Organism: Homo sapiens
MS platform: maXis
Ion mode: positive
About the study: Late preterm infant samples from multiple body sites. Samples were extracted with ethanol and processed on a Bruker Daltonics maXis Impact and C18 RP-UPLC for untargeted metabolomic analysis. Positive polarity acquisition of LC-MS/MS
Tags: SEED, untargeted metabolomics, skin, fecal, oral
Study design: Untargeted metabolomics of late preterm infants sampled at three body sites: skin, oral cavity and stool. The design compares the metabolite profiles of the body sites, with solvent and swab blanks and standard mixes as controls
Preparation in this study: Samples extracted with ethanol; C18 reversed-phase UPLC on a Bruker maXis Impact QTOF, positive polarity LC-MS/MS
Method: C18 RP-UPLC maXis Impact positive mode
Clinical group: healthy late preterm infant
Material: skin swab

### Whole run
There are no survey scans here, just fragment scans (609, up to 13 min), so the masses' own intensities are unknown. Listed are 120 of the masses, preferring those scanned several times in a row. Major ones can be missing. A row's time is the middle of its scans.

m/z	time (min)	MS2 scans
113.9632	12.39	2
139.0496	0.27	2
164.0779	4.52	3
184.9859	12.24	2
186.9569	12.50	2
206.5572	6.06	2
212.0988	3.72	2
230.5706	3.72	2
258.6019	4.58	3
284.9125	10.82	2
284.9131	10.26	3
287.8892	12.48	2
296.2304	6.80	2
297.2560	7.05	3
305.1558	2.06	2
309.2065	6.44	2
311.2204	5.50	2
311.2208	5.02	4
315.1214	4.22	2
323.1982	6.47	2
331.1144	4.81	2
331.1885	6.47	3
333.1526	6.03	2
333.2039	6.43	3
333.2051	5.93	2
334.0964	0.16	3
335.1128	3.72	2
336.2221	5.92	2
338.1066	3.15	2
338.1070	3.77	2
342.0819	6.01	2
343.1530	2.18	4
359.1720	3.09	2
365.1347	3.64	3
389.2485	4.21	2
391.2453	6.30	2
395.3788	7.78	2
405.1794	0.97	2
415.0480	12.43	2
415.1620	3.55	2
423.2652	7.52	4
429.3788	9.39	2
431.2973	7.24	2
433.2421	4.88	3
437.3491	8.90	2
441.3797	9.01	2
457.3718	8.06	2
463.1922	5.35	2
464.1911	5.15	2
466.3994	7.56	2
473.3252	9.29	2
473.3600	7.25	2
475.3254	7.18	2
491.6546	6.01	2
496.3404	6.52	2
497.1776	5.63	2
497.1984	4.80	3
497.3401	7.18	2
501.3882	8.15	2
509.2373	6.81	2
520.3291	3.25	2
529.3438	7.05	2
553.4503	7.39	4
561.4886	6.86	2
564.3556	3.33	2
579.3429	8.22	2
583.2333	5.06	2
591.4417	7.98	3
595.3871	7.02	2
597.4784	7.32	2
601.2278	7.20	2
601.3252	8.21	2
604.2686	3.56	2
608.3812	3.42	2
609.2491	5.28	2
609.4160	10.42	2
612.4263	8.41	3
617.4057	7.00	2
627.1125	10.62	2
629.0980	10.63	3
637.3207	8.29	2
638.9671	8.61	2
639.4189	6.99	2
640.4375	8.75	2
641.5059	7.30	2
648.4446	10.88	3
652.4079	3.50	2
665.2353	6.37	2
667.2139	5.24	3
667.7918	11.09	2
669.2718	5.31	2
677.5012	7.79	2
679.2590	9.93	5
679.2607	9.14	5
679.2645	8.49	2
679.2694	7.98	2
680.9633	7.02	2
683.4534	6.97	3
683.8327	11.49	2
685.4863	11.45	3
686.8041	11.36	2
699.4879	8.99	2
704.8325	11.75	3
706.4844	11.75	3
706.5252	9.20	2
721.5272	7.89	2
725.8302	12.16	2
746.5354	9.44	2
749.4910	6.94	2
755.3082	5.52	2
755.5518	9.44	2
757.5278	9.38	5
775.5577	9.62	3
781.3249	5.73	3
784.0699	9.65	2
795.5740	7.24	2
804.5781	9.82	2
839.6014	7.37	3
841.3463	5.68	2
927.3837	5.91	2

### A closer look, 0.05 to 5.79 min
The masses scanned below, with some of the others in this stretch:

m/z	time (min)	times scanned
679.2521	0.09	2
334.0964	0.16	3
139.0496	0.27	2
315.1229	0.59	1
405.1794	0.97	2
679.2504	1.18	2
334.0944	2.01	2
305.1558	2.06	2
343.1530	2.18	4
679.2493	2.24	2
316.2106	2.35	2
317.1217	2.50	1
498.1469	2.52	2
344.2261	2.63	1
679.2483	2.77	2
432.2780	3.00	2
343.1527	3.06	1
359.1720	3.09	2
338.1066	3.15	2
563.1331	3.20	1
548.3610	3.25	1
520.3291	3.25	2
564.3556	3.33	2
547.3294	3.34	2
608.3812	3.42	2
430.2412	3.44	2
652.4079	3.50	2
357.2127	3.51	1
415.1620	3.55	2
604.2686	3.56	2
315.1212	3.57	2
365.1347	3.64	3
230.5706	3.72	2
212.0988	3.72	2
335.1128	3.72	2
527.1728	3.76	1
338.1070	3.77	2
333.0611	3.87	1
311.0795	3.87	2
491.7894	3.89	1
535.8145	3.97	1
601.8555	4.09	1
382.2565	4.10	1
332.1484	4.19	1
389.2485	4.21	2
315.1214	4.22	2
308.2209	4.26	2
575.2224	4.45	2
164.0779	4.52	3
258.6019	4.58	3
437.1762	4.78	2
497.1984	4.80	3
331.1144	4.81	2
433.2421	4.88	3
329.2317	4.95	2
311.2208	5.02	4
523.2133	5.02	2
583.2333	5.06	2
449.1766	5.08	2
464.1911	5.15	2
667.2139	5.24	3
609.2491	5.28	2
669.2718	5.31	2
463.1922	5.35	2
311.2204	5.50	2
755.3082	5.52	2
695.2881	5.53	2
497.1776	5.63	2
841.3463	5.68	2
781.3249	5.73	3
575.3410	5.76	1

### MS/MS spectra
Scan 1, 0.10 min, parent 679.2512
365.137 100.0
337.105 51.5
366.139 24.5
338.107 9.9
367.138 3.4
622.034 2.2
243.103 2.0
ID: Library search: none. Ranked ion formulas (unconfirmed): C40H39O10+, score 0.11.

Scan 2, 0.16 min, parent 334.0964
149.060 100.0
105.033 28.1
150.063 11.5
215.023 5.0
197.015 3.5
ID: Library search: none. Formula: undetermined.

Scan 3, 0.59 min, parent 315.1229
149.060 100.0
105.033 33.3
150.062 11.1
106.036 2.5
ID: [M+H]+ of C18H18O5; best candidate, uncertain: Diethylene glycol dibenzoate, O=C(OCCOCCOC(=O)c1ccccc1)c1ccccc1. Estimated probability 0.56.
Annotated peaks: 105.033 C7H5O+; 149.060 C9H9O2+
Chance of each structure for C18H18O5 [M+H]+: 0.56 Diethylene glycol dibenzoate, O=C(OCCOCCOC(=O)c1ccccc1)c1ccccc1; 0.44 none of these

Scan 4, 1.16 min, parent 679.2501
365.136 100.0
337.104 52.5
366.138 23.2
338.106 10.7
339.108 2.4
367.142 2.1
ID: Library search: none. Ranked ion formulas (unconfirmed): C29H43O18+, score 0.09.

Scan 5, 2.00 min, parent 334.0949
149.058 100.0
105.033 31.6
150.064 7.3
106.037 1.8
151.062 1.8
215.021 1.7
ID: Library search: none. Formula: undetermined.

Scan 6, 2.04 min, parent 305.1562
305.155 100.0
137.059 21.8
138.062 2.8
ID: Likely Hexaethylene glycol, OCCOCCOCCOCCOCCOCCO (C12H26O7, [M+Na]+). Another ion of the same compound would help confirm this. Estimated probability 0.80.

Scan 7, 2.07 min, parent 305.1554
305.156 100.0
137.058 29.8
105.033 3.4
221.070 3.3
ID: Likely Hexaethylene glycol, OCCOCCOCCOCCOCCOCCO (C12H26O7, [M+Na]+). Another ion of the same compound would help confirm this. Estimated probability 0.77.

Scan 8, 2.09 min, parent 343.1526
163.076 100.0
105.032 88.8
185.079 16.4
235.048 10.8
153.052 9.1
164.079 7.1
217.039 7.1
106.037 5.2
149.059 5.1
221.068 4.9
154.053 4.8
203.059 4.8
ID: C20H23O5+; most likely C20H22O5 as [M+H]+. No structure assigned. This scan alone may not settle the call. Estimated probability 0.90.
Annotated peaks: 105.032 C7H5O+; 149.059 C9H9O2+; 163.076 C10H11O2+
Chance of each structure for C20H22O5 [M+H]+: 0.28 Di(propylene glycol) dibenzoate, CC(COCC(C)OC(=O)c1ccccc1)OC(=O)c1ccccc1; 0.16 2-(2-benzoyloxypropoxy)propyl benzoate, CC(COC(=O)c1ccccc1)OCC(C)OC(=O)c1ccccc1; 0.09 3-(3-benzoyloxypropoxy)propyl benzoate, O=C(OCCCOCCCOC(=O)c1ccccc1)c1ccccc1; 0.47 none of these

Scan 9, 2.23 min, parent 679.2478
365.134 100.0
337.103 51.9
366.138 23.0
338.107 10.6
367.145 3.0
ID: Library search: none. Ranked ion formulas (unconfirmed): C29H43O18+, score 0.29.

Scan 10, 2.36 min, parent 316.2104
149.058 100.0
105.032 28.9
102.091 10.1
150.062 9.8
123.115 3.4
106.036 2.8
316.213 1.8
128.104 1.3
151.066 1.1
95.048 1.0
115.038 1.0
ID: C16H30NO5+; most likely C16H29NO5 as [M+H]+. No structure assigned. This scan alone may not settle the call. Estimated probability 0.82.
Annotated peaks: 102.091 C5H12NO+; 105.032 C7H5O+; 149.058 C9H9O2+; 316.213 C16H30NO5+ precursor
Chance of each structure for C16H29NO5 [M+H]+: 0.09 COC(=O)CCC(=O)OCCN1C(C)(C)CC(O)CC1(C)C; 0.03 CC1(C)CC(OC(=O)CCCC(=O)O)CC(C)(C)N1CCO (in silico); 0.88 none of these

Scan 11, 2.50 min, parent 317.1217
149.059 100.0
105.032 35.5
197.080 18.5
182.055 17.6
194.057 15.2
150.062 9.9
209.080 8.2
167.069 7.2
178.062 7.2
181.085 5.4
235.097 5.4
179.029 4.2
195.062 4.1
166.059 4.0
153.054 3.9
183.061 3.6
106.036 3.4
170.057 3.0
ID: Ion formula probably C18H19O5+. What was isolated is the M+2 isotope of that ion. Estimated probability 0.51.

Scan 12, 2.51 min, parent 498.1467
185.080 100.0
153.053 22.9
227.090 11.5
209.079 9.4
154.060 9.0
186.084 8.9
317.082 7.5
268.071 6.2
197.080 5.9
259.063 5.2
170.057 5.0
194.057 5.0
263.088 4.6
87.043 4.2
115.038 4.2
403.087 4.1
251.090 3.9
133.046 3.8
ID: Ion formula probably C19H29N3NaO9S+. Another ion of the same compound would help confirm this. Estimated probability 0.78.

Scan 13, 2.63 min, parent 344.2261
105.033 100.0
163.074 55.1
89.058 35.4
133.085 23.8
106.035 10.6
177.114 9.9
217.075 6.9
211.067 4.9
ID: Likely heptaethylene glycol, OCCOCCOCCOCCOCCOCCOCCO (C14H30O8, [M+NH4]+). Estimated probability 0.87. Class: Organooxygen compounds.
Annotated peaks: 89.058 C4H9O2+; 105.033 C7H5O+; 133.085 C6H13O3+; 163.074 C10H11O2+; 177.114 C8H17O4+
Chance of each structure for C14H30O8 [M+NH4]+: 0.87 heptaethylene glycol, OCCOCCOCCOCCOCCOCCOCCO; 0.13 none of these

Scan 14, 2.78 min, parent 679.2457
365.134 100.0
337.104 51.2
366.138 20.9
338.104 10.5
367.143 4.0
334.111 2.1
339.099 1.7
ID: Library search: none. Ranked ion formulas (unconfirmed): C29H43O18+, score 0.35.

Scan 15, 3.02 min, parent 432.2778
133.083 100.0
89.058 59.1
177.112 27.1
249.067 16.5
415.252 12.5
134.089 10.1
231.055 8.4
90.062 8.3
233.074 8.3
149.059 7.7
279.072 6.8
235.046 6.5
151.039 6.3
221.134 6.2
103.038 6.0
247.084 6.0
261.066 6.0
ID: Composition C18H42NO10+; not identified further.

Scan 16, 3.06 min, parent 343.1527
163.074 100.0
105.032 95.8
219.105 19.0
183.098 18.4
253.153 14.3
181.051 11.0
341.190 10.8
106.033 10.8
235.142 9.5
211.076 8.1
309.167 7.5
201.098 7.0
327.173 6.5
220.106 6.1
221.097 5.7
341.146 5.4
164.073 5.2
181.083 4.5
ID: Ion formula probably C20H23O5+. Some main peaks are unassigned, so the spectrum may be mixed.

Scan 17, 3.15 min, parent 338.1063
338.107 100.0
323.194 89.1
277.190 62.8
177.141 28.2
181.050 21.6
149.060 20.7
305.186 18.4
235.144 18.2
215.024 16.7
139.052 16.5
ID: Ion formula probably C18H18NaO5+. What was isolated is the M+1 isotope of that ion.

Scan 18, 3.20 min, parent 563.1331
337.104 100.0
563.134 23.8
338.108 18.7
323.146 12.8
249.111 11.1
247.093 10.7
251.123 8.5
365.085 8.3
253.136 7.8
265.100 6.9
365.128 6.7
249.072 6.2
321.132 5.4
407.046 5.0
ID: [M+Na]+ of C24H28O14; a weak lead is COc1cc(C(=O)OCC2OC(Oc3c(OC)cc(C(=O)O)cc3OC)C(O)C(O)C2O)cc(OC)c1O or something close to it. Estimated probability 0.51. Class: Tannins.
Annotated peaks: 247.093 C12H16NaO4+; 563.134 C24H28NaO14+ precursor
Chance of each structure for C24H28O14 [M+Na]+: 0.24 COc1cc(C(=O)OCC2OC(Oc3c(OC)cc(C(=O)O)cc3OC)C(O)C(O)C2O)cc(OC)c1O; 0.22 COc1cc(C(=O)OCC2OC(OC(=O)c3cc(OC)c(O)c(OC)c3)C(O)C(O)C2O)cc(OC)c1O; 0.54 none of these

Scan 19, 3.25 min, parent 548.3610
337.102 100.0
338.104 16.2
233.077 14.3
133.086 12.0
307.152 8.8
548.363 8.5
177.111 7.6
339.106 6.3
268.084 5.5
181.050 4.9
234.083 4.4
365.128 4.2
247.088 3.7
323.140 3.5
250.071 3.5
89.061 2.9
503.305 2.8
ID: Ion formula probably C24H54NO12+. This scan alone may not settle the call. Some main peaks are unassigned, so the spectrum may be mixed.

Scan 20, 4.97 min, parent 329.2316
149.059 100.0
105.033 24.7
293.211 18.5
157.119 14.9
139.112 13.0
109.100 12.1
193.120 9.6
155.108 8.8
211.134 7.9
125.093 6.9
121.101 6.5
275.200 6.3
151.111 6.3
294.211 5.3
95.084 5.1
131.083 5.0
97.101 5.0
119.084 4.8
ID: Tentatively the lipid FA 18:2;O3 (C18H32O5, [M+H]+). Estimated probability 0.57.
Annotated peaks: 95.084 C7H11+; 97.101 C7H13+; 105.033 C7H5O+; 109.100 C8H13+; 119.084 C9H11+; 121.101 C9H13+; 139.112 C9H15O+; 149.059 C9H9O2+; 151.111 C10H15O+; 155.108 C9H15O2+; 211.134 C12H19O3+; 275.200 C18H27O2+ loss of 3 H2O; 293.211 C18H29O3+ loss of 2 H2O

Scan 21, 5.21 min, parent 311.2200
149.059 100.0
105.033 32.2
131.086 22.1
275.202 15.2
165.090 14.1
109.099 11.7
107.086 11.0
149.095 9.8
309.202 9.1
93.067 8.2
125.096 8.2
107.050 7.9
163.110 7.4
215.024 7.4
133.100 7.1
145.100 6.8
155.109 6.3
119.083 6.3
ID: This mass peaks at the same time as that of scan 20, and the two masses fit one molecule, C18H32O5, as [M+H]+ there and [M+H-H2O]+ here. That would make the ion C18H31O4+.
Annotated peaks: 105.033 C7H5O+; 107.050 C7H7O+; 107.086 C8H11+; 125.096 C8H13O+; 131.086 C10H11+; 133.100 C10H13+; 145.100 C11H13+; 149.059 C9H9O2+; 149.095 C10H13O+; 163.110 C11H15O+; 165.090 C10H13O2+; 275.202 C18H27O2+ loss of 2 H2O

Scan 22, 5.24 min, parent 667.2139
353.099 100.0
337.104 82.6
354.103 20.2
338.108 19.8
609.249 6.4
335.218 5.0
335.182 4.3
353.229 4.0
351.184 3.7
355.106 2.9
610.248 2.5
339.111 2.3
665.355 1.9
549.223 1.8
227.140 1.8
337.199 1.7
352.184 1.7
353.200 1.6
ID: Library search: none. Ranked ion formulas (unconfirmed): C36H36NaO11+, score 0.11.

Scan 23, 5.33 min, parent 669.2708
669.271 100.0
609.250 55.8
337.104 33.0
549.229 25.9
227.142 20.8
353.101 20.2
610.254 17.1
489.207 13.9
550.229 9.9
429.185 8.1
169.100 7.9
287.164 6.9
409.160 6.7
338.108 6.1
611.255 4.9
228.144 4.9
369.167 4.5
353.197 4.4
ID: Ion formula probably C30H46NaO15+. Estimated probability 0.69.
Annotated peaks: 369.167 C20H26NaO5+; 409.160 C13H29O14+; 429.185 C22H30NaO7+; 489.207 C24H34NaO9+; 609.250 C28H42NaO13+ loss of C2H4O2; 669.271 C30H46NaO15+ precursor

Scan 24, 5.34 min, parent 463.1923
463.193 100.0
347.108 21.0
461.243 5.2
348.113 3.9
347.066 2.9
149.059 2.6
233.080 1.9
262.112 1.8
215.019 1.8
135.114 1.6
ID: C22H32NaO9+; most likely C22H32O9 as [M+Na]+. No structure assigned. Estimated probability 0.86.
Annotated peaks: 215.019 C8H7O7+; 347.108 C16H20NaO7+; 463.193 C22H32NaO9+ precursor

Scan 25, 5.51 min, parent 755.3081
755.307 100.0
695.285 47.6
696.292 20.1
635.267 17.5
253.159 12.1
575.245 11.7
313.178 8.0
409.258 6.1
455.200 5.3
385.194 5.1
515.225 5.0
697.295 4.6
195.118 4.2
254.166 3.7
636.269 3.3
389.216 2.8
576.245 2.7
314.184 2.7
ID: Ion formula probably C34H52NaO17+. Estimated probability 0.67.
Annotated peaks: 195.118 C15H15+; 455.200 C24H32NaO7+; 515.225 C26H36NaO9+; 575.245 C28H40NaO11+; 695.285 C32H48NaO15+ loss of C2H4O2; 755.307 C34H52NaO17+ precursor

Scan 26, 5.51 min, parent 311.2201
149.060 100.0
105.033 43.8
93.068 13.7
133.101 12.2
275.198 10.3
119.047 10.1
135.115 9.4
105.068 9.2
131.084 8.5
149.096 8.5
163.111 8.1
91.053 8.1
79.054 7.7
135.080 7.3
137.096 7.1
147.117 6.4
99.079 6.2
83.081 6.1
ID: Ion formula probably C18H31O4+. Estimated probability 0.82.
Annotated peaks: 79.054 C6H7+; 91.053 C7H7+; 99.079 C6H11O+; 105.033 C7H5O+; 105.068 C8H9+; 133.101 C10H13+; 135.080 C9H11O+; 137.096 C9H13O+; 147.117 C11H15+; 149.060 C9H9O2+; 149.096 C10H13O+; 163.111 C11H15O+; 275.198 C18H27O2+ loss of 2 H2O

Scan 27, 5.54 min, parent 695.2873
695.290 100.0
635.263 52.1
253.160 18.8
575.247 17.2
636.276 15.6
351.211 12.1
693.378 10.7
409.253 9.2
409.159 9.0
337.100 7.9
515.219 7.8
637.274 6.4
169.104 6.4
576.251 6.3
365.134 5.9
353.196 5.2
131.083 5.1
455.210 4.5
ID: Ion formula probably C32H48NaO15+. Estimated probability 0.58.
Annotated peaks: 253.160 C18H21O+; 515.219 C24H35O12+; 635.263 C30H44NaO13+ loss of C2H4O2; 695.290 C32H48NaO15+ precursor

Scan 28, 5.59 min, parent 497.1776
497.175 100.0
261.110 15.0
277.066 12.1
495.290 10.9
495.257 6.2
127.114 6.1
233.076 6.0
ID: C25H30NaO9+; most likely C25H30O9 as [M+Na]+. No structure assigned. Estimated probability 0.86. Class: Benzene and substituted derivatives. This scan alone may not settle the call.
Annotated peaks: 127.114 C8H15O+; 233.076 C11H14NaO4+; 277.066 C12H14NaO6+; 497.175 C25H30NaO9+ precursor

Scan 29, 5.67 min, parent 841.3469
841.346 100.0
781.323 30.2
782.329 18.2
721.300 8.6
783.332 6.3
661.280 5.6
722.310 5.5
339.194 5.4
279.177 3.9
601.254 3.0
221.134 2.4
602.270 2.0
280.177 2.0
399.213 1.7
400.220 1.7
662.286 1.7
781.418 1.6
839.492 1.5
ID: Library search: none. Formula: undetermined. Mass differences fit C2H4O2 to 781.323, C6H12O6 to 661.280.

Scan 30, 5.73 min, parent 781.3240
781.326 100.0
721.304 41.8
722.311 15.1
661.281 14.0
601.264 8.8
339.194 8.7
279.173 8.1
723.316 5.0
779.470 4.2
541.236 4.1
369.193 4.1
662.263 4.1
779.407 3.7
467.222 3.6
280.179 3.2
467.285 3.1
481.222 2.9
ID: C36H54NaO17+; most likely C36H54O17 as [M+Na]+. No structure assigned. This scan alone may not settle the call. Estimated probability 0.79.
Annotated peaks: 467.222 C22H36NaO9+; 601.264 C30H42NaO11+; 721.304 C34H50NaO15+ loss of C2H4O2; 781.326 C36H54NaO17+ precursor

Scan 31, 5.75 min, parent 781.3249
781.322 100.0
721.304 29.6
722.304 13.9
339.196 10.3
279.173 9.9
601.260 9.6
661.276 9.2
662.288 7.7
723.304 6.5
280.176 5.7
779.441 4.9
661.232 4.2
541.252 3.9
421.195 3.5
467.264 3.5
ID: C36H54NaO17+; most likely C36H54O17 as [M+Na]+. No structure assigned. This scan alone may not settle the call. Estimated probability 0.79.
Annotated peaks: 601.260 C30H42NaO11+; 721.304 C34H50NaO15+ loss of C2H4O2; 781.322 C36H54NaO17+ precursor

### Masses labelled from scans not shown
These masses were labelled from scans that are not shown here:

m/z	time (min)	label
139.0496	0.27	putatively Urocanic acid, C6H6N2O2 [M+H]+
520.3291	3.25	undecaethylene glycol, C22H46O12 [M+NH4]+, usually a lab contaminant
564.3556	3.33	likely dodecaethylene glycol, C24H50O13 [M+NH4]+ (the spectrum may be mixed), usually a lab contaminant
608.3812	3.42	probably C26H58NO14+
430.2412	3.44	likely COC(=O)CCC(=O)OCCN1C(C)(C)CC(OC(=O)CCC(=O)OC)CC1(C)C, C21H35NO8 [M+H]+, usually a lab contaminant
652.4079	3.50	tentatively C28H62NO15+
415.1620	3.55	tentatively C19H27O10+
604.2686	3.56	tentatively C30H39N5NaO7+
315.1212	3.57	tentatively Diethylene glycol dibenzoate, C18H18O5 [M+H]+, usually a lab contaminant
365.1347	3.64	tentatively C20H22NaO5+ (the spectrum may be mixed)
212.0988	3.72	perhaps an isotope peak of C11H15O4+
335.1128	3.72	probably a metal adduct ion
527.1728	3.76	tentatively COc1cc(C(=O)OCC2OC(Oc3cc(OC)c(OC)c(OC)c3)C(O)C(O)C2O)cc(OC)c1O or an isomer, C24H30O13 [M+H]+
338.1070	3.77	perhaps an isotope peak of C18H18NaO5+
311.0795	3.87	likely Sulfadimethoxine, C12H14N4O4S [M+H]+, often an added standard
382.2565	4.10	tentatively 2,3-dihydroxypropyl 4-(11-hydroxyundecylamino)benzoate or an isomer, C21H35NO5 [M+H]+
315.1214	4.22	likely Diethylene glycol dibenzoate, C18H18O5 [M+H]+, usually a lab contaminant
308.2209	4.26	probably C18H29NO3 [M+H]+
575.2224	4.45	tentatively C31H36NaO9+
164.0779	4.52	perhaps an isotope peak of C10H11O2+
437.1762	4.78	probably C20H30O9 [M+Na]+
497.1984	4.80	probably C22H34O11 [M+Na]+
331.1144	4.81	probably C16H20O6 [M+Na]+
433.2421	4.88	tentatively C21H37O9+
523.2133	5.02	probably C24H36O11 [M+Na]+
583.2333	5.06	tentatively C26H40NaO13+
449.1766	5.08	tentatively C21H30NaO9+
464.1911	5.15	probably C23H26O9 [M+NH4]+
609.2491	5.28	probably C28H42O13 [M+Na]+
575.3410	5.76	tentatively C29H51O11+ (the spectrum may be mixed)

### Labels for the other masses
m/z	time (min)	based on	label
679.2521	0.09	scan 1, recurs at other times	unknown (perhaps background, or a peak's tail)
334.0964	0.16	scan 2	unknown
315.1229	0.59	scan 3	tentatively Diethylene glycol dibenzoate, C18H18O5 [M+H]+, usually a lab contaminant
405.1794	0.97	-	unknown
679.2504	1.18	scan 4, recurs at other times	unknown (perhaps background, or a peak's tail)
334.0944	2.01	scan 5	unknown
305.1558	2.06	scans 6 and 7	likely Hexaethylene glycol, C12H26O7 [M+Na]+, usually a lab contaminant
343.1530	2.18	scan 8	probably C20H22O5 [M+H]+
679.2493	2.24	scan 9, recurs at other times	unknown (perhaps background, or a peak's tail)
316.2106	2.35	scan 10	probably C16H29NO5 [M+H]+
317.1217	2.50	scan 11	perhaps an isotope peak of C18H19O5+
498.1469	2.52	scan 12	tentatively C19H29N3NaO9S+
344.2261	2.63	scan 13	likely heptaethylene glycol, C14H30O8 [M+NH4]+, usually a lab contaminant
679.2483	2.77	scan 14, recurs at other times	unknown (perhaps background, or a peak's tail)
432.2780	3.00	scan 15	probably C18H42NO10+
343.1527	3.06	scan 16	tentatively C20H23O5+ (the spectrum may be mixed)
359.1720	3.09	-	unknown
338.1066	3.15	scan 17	perhaps an isotope peak of C18H18NaO5+
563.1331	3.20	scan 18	tentatively COc1cc(C(=O)OCC2OC(Oc3c(OC)cc(C(=O)O)cc3OC)C(O)C(O)C2O)cc(OC)c1O or an isomer, C24H28O14 [M+Na]+
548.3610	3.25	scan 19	tentatively C24H54NO12+ (the spectrum may be mixed)
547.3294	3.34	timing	probably [M+H]+ of the molecule that gives 564.3556 (likely dodecaethylene glycol), usually a lab contaminant
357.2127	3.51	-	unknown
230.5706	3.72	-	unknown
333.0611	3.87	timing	probably [M+Na]+ of the molecule that gives 311.0795 (likely Sulfadimethoxine), often an added standard
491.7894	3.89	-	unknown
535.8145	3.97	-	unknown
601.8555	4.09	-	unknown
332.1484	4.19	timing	probably [M+NH4]+ of the molecule that gives 315.1214 (likely Diethylene glycol dibenzoate), usually a lab contaminant
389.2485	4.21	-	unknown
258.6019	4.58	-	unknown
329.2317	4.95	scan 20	tentatively FA 18:2;O3, C18H32O5 [M+H]+
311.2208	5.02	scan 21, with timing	probably [M+H-H2O]+ of the molecule that gives 329.2317 (tentatively FA 18:2;O3)
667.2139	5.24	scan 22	unknown
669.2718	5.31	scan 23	tentatively C30H46NaO15+
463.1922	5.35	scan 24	probably C22H32O9 [M+Na]+
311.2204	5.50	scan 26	tentatively C18H31O4+
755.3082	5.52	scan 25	tentatively C34H52NaO17+
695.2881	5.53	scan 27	tentatively C32H48NaO15+
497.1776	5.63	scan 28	probably C25H30O9 [M+Na]+
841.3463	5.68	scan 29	unknown
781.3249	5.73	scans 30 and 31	probably C36H54O17 [M+Na]+

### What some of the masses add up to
- At 3.33 min, 2 masses probably come from one molecule, likely dodecaethylene glycol (C24H50O13), usually a lab contaminant: 564.3556 [M+NH4]+ and 547.3294 [M+H]+.
- At 3.87 min, 2 masses probably come from one molecule, likely Sulfadimethoxine (C12H14N4O4S), often an added standard: 311.0795 [M+H]+ and 333.0611 [M+Na]+.
- At 4.22 min, 2 masses probably come from one molecule, likely Diethylene glycol dibenzoate (C18H18O5), usually a lab contaminant: 315.1214 [M+H]+ and 332.1484 [M+NH4]+.
- At 4.95 min, 2 masses probably come from one molecule, tentatively FA 18:2;O3 (C18H32O5): 329.2317 [M+H]+ and 311.2208 [M+H-H2O]+.